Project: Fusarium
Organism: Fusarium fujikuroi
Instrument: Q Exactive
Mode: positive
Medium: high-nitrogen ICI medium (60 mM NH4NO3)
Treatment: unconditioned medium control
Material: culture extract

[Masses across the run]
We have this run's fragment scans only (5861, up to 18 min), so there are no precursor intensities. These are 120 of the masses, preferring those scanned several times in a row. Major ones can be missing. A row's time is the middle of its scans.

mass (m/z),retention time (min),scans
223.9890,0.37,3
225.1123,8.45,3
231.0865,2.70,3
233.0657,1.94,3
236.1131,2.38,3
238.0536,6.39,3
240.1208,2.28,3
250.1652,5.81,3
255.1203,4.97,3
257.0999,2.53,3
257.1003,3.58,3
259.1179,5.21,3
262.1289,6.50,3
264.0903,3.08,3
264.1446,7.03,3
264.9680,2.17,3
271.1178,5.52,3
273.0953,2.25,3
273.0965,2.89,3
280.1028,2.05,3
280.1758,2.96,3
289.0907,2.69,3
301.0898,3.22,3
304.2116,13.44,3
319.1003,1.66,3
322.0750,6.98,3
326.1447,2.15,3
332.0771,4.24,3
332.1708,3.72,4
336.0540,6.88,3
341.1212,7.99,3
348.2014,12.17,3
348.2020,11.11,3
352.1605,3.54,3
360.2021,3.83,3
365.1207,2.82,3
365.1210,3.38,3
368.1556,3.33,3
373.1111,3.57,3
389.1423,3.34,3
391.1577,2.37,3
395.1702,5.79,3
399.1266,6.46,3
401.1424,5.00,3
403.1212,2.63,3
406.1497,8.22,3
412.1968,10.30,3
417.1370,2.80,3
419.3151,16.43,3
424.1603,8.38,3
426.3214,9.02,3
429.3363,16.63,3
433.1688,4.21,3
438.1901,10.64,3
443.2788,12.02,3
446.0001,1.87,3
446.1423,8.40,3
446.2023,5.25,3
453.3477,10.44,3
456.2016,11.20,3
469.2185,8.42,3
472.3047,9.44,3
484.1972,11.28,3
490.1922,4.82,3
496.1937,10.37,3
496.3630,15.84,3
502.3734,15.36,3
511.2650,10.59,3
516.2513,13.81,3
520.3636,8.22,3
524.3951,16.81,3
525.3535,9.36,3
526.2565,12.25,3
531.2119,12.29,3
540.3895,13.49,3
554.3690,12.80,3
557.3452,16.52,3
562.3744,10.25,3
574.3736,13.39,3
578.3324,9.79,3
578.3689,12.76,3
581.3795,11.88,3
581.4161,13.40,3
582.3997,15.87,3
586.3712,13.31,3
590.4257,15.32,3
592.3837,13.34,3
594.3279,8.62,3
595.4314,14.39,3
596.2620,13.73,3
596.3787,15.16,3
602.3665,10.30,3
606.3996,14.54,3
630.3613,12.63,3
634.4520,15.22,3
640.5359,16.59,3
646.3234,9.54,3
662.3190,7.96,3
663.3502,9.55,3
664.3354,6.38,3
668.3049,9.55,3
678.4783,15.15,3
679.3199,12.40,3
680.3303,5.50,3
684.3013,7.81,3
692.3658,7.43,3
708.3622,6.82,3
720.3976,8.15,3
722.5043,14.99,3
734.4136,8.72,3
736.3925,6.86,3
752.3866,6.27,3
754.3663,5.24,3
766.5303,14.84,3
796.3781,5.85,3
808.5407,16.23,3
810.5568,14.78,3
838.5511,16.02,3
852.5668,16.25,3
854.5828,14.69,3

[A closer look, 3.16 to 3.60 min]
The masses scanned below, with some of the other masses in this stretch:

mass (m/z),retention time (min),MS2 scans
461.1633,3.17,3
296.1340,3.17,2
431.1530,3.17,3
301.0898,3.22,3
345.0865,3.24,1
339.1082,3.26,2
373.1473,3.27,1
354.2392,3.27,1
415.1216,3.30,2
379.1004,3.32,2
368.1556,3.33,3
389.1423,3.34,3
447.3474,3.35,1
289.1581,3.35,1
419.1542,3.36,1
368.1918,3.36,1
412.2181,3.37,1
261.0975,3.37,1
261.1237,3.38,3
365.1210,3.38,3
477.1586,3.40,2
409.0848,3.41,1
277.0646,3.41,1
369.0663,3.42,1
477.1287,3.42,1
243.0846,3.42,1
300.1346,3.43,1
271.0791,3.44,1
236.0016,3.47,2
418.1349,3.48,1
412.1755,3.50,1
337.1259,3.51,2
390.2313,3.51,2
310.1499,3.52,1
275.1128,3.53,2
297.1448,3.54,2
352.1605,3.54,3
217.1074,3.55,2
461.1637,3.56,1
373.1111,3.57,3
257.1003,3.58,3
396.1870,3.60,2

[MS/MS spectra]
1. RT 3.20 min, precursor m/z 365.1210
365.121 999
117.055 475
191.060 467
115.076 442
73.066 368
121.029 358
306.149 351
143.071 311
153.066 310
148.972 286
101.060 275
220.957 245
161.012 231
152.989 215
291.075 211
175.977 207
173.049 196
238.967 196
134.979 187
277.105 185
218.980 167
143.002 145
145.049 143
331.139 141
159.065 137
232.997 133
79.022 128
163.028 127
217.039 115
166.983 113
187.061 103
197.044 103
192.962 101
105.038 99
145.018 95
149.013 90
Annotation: Best ion formula, uncertain: C16H22NaO8+. A better scan would help confirm this.

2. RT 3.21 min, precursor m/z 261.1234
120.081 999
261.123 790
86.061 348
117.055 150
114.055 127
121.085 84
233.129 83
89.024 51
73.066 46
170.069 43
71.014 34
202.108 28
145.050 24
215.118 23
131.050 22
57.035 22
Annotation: Composition C14H17N2O3+; not identified further. Estimated probability 1.00. Class: Carboxylic acids and derivatives.
Peak formulas, by exact mass:
- 73.066: C4H9O+
- 86.061: C4H8NO+
- 89.024: C3H5O3+
- 114.055: C5H8NO2+
- 117.055: C5H9O3+
- 120.081: C8H10N+
- 233.129: C13H17N2O2+ (CO lost)
- 261.123: C14H17N2O3+ precursor

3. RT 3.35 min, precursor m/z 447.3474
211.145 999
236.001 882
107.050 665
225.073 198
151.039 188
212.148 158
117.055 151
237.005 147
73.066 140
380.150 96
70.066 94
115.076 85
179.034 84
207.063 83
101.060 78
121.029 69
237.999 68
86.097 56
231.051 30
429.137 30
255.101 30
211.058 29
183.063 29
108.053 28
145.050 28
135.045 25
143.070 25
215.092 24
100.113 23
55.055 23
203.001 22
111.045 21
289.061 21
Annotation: Small ions: 117.055 C5H9O3+, 115.076 C6H11O2+, 107.050 C7H7O+, 101.060 C5H9O2+, 86.097 C5H12N+, 73.066 C4H9O+. No confident formula. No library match.

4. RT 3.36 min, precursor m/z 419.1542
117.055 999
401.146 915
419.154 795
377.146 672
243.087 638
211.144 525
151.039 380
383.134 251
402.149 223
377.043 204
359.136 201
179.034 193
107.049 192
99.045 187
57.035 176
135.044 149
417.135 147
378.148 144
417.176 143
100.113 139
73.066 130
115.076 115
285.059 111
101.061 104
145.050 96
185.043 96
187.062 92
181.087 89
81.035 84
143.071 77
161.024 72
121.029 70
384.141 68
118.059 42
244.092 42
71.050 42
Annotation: Best ion formula, uncertain: C18H27O11+. Estimated probability 0.57.
Peak formulas, by exact mass:
- 57.035: C3H5O+
- 73.066: C4H9O+
- 81.035: C5H5O+
- 99.045: C5H7O2+
- 101.061: C5H9O2+
- 107.049: C7H7O+
- 115.076: C6H11O2+
- 117.055: C5H9O3+
- 121.029: C7H5O2+
- 135.044: C8H7O2+
- 145.050: C6H9O4+
- 151.039: C8H7O3+
- 161.024: C9H5O3+
- 179.034: C9H7O4+
- 181.087: C10H13O3+
- 243.087: C11H15O6+
- 359.136: C16H23O9+ (C2H4O2 lost)
- 377.146: C16H25O10+ (C2H2O lost)
- 383.134: C18H23O9+ (2 H2O lost)
- 401.146: C18H25O10+ (H2O lost)
- 419.154: C18H27O11+ precursor

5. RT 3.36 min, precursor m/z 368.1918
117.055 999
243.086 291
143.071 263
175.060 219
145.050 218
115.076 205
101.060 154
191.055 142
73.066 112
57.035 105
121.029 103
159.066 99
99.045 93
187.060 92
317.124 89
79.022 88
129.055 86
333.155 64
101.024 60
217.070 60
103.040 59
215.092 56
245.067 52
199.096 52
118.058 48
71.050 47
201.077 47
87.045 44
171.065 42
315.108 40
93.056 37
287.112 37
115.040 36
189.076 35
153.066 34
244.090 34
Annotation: Small ions: 129.055 C6H9O3+, 117.055 C5H9O3+, 115.076 C6H11O2+, 103.040 C4H7O3+, 101.060 C5H9O2+, 101.024 C4H5O3+, 99.045 C5H7O2+. Tentative formulas, best first: C15H30NO9+, score 0.38. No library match.

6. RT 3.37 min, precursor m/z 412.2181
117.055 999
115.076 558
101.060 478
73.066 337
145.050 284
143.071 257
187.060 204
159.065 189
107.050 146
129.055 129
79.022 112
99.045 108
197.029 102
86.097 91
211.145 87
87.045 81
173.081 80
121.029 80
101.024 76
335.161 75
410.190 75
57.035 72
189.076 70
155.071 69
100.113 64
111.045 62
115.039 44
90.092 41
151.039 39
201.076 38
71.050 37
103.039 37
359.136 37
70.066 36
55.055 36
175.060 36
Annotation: Tentative formulas, best first: C17H34NO10+, score 0.63. If C17H34NO10+: assigned product ions: 197.029 C5H9O8+, 189.076 C8H13O5+, 187.060 C8H11O5+, 173.081 C8H13O4+, 159.065 C7H11O4+, 155.071 C8H11O3+, 145.050 C6H9O4+, 129.055 C6H9O3+, 121.029 C7H5O2+, 117.055 C5H9O3+, 115.076 C6H11O2+, 115.039 C5H7O3+, 111.045 C6H7O2+, 107.050 C7H7O+, 101.060 C5H9O2+, 101.024 C4H5O3+, 99.045 C5H7O2+, 87.045 C4H7O2+, 73.066 C4H9O+, 57.035 C3H5O+. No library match.

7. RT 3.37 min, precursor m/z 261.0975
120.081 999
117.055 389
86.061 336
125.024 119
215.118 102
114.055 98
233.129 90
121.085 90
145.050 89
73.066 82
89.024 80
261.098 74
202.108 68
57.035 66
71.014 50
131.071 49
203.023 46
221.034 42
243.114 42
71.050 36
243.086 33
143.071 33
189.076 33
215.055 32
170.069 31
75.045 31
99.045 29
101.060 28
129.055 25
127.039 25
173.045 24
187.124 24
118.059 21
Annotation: Best ion formula, uncertain: C12H13N4O3+. This spectrum alone may not be enough to confirm it. Estimated probability 0.70.
Peak formulas, by exact mass:
- 57.035: C3H5O+
- 71.014: C3H3O2+
- 73.066: C4H9O+
- 86.061: C4H8NO+
- 89.024: C3H5O3+
- 114.055: C5H8NO2+
- 117.055: C5H9O3+
- 120.081: C8H10N+
- 125.024: C6H5O3+
- 261.098: C12H13N4O3+ precursor

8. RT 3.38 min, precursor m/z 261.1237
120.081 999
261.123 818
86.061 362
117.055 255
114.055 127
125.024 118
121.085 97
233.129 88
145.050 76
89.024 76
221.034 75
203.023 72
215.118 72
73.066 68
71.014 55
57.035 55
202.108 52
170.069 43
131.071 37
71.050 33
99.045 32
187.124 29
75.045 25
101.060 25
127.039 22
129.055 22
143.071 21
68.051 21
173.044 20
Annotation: Composition C14H17N2O3+; not identified further. Estimated probability 1.00. Class: Carboxylic acids and derivatives.
Peak formulas, by exact mass:
- 57.035: C3H5O+
- 71.014: C3H3O2+
- 73.066: C4H9O+
- 86.061: C4H8NO+
- 89.024: C3H5O3+
- 114.055: C5H8NO2+
- 117.055: C5H9O3+
- 120.081: C8H10N+
- 125.024: C6H5O3+
- 215.118: C13H15N2O+ (CH2O2 lost)
- 233.129: C13H17N2O2+ (CO lost)
- 261.123: C14H17N2O3+ precursor

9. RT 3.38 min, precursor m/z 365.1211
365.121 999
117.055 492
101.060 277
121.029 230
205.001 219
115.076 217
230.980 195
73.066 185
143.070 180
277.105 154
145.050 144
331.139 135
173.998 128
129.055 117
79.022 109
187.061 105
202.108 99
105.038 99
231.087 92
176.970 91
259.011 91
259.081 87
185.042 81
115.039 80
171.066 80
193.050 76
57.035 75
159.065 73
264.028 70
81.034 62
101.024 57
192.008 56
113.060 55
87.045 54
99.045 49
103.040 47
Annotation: Best ion formula, uncertain: C16H22NaO8+. A better scan would help confirm this. Estimated probability 0.83.
Peak formulas, by exact mass:
- 73.066: C4H9O+
- 81.034: C5H5O+
- 87.045: C4H7O2+
- 99.045: C5H7O2+
- 101.024: C4H5O3+
- 101.060: C5H9O2+
- 103.040: C4H7O3+
- 113.060: C6H9O2+
- 115.039: C5H7O3+
- 115.076: C6H11O2+
- 117.055: C5H9O3+
- 121.029: C7H5O2+
- 129.055: C6H9O3+
- 145.050: C6H9O4+
- 159.065: C7H11O4+
- 171.066: C8H11O4+
- 185.042: C6H10NaO5+
- 187.061: C8H11O5+
- 193.050: C10H9O4+
- 231.087: C10H15O6+
- 259.081: C11H15O7+
- 277.105: C13H18NaO5+ (C3H4O3 lost)
- 365.121: C16H22NaO8+ precursor

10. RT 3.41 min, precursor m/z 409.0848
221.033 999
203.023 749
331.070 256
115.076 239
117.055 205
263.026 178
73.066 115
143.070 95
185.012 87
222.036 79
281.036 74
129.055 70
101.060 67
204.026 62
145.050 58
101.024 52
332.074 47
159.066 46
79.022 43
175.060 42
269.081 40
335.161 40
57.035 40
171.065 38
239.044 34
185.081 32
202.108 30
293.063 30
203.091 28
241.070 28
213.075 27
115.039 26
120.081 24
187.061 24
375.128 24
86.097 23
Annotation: Small ions: 129.055 C6H9O3+, 117.055 C5H9O3+, 115.076 C6H11O2+, 101.060 C5H9O2+, 101.024 C4H5O3+. No confident formula. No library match.

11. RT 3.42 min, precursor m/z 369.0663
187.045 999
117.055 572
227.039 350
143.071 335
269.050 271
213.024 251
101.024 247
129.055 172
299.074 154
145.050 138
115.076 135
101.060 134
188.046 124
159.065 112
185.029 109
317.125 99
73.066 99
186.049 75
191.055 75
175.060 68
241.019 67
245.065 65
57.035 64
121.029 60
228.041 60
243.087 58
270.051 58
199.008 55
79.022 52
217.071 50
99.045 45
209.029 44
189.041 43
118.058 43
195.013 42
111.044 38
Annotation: Small ions: 129.055 C6H9O3+, 117.055 C5H9O3+, 115.076 C6H11O2+, 101.060 C5H9O2+, 101.024 C4H5O3+, 73.066 C4H9O+. No confident formula. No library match.

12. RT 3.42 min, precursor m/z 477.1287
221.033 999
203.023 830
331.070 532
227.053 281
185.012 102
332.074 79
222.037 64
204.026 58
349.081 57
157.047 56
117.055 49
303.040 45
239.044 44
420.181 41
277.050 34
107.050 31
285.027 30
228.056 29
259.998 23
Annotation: Likely metal adduct ion. Estimated probability 0.73.

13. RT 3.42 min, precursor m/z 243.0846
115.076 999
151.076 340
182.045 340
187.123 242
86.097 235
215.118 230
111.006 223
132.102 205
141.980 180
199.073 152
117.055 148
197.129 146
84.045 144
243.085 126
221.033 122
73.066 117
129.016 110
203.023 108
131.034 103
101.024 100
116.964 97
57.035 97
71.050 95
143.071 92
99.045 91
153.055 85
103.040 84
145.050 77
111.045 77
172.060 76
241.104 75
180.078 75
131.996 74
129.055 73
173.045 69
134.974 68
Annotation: Small ions: 129.055 C6H9O3+, 117.055 C5H9O3+, 115.076 C6H11O2+, 103.040 C4H7O3+, 101.024 C4H5O3+, 99.045 C5H7O2+, 84.045 C4H6NO+, 73.066 C4H9O+. No confident formula. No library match.

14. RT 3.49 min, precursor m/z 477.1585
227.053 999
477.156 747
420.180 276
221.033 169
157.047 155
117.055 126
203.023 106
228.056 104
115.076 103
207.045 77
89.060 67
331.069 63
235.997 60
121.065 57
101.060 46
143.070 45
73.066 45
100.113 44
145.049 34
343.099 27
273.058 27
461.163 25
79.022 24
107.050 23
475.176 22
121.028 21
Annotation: Small ions: 117.055 C5H9O3+, 115.076 C6H11O2+, 89.060 C4H9O2+. No confident formula. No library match.

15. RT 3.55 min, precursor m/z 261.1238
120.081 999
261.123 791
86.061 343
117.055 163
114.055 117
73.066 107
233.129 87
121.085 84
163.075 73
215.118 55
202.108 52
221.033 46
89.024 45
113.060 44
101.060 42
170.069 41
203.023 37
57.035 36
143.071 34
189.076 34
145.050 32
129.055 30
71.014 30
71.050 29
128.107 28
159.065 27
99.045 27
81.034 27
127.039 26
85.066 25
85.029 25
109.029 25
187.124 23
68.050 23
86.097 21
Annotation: Likely formula C14H16N2O3 ([M+H]+, ion C14H17N2O3+). Estimated probability 0.97. Class: Carboxylic acids and derivatives.
Ranked candidates for C14H16N2O3 [M+H]+:
- 21% cyclo(Phe-4-Hyp), O=C1C(Cc2ccccc2)N=C(O)C2CC(O)CN12
- 16% cyclo(-L-Phe-D-6-Hyp), O=C1C(Cc2ccccc2)N=C(O)C2(O)CCCN12
- 63% not listed
Peak formulas, by exact mass:
- 73.066: C4H9O+
- 86.061: C4H8NO+
- 89.024: C3H5O3+
- 101.060: C5H9O2+
- 113.060: C6H9O2+
- 114.055: C5H8NO2+
- 117.055: C5H9O3+
- 120.081: C8H10N+
- 163.075: C10H11O2+ (C4H6N2O lost)
- 215.118: C13H15N2O+ (CH2O2 lost)
- 233.129: C13H17N2O2+ (CO lost)
- 261.123: C14H17N2O3+ precursor

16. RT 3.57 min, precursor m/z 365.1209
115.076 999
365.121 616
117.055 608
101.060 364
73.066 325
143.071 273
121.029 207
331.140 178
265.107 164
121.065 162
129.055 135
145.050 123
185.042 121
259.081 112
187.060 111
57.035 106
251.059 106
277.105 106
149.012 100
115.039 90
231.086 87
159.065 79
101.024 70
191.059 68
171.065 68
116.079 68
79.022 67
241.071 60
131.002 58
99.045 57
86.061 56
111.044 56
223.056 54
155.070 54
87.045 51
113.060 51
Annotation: Likely formula C16H22O8 ([M+Na]+, ion C16H22NaO8+). Estimated probability 0.77.
Peak formulas, by exact mass:
- 57.035: C3H5O+
- 73.066: C4H9O+
- 87.045: C4H7O2+
- 99.045: C5H7O2+
- 101.024: C4H5O3+
- 101.060: C5H9O2+
- 111.044: C6H7O2+
- 113.060: C6H9O2+
- 115.039: C5H7O3+
- 115.076: C6H11O2+
- 117.055: C5H9O3+
- 121.029: C7H5O2+
- 121.065: C8H9O+
- 129.055: C6H9O3+
- 145.050: C6H9O4+
- 155.070: C8H11O3+
- 159.065: C7H11O4+
- 171.065: C8H11O4+
- 185.042: C6H10NaO5+
- 187.060: C8H11O5+
- 241.071: C11H13O6+
- 259.081: C11H15O7+
- 277.105: C13H18NaO5+ (C3H4O3 lost)
- 365.121: C16H22NaO8+ precursor

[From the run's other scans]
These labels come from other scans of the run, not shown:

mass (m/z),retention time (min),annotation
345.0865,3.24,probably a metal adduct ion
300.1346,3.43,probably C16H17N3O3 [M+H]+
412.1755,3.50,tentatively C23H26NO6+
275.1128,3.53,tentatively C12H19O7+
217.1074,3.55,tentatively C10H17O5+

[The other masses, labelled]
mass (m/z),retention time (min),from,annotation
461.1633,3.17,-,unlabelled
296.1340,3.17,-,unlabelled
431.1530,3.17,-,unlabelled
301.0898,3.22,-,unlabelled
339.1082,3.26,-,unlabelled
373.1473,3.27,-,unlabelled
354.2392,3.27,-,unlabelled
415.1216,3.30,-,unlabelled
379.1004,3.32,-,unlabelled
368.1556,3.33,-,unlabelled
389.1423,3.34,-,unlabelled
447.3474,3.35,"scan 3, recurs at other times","unlabelled (perhaps background, or a peak's tail)"
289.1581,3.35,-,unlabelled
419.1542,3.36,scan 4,tentatively C18H27O11+
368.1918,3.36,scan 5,unlabelled
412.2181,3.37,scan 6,unlabelled
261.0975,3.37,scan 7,tentatively C12H13N4O3+
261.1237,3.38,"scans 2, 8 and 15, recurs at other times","probably C14H16N2O3 [M+H]+ (perhaps background, or a peak's tail)"
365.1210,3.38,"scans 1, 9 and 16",probably C16H22O8 [M+Na]+
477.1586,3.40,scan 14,unlabelled
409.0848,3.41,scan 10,unlabelled
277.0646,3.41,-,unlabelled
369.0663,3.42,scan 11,unlabelled
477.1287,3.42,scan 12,probably a metal adduct ion
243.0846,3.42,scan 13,unlabelled
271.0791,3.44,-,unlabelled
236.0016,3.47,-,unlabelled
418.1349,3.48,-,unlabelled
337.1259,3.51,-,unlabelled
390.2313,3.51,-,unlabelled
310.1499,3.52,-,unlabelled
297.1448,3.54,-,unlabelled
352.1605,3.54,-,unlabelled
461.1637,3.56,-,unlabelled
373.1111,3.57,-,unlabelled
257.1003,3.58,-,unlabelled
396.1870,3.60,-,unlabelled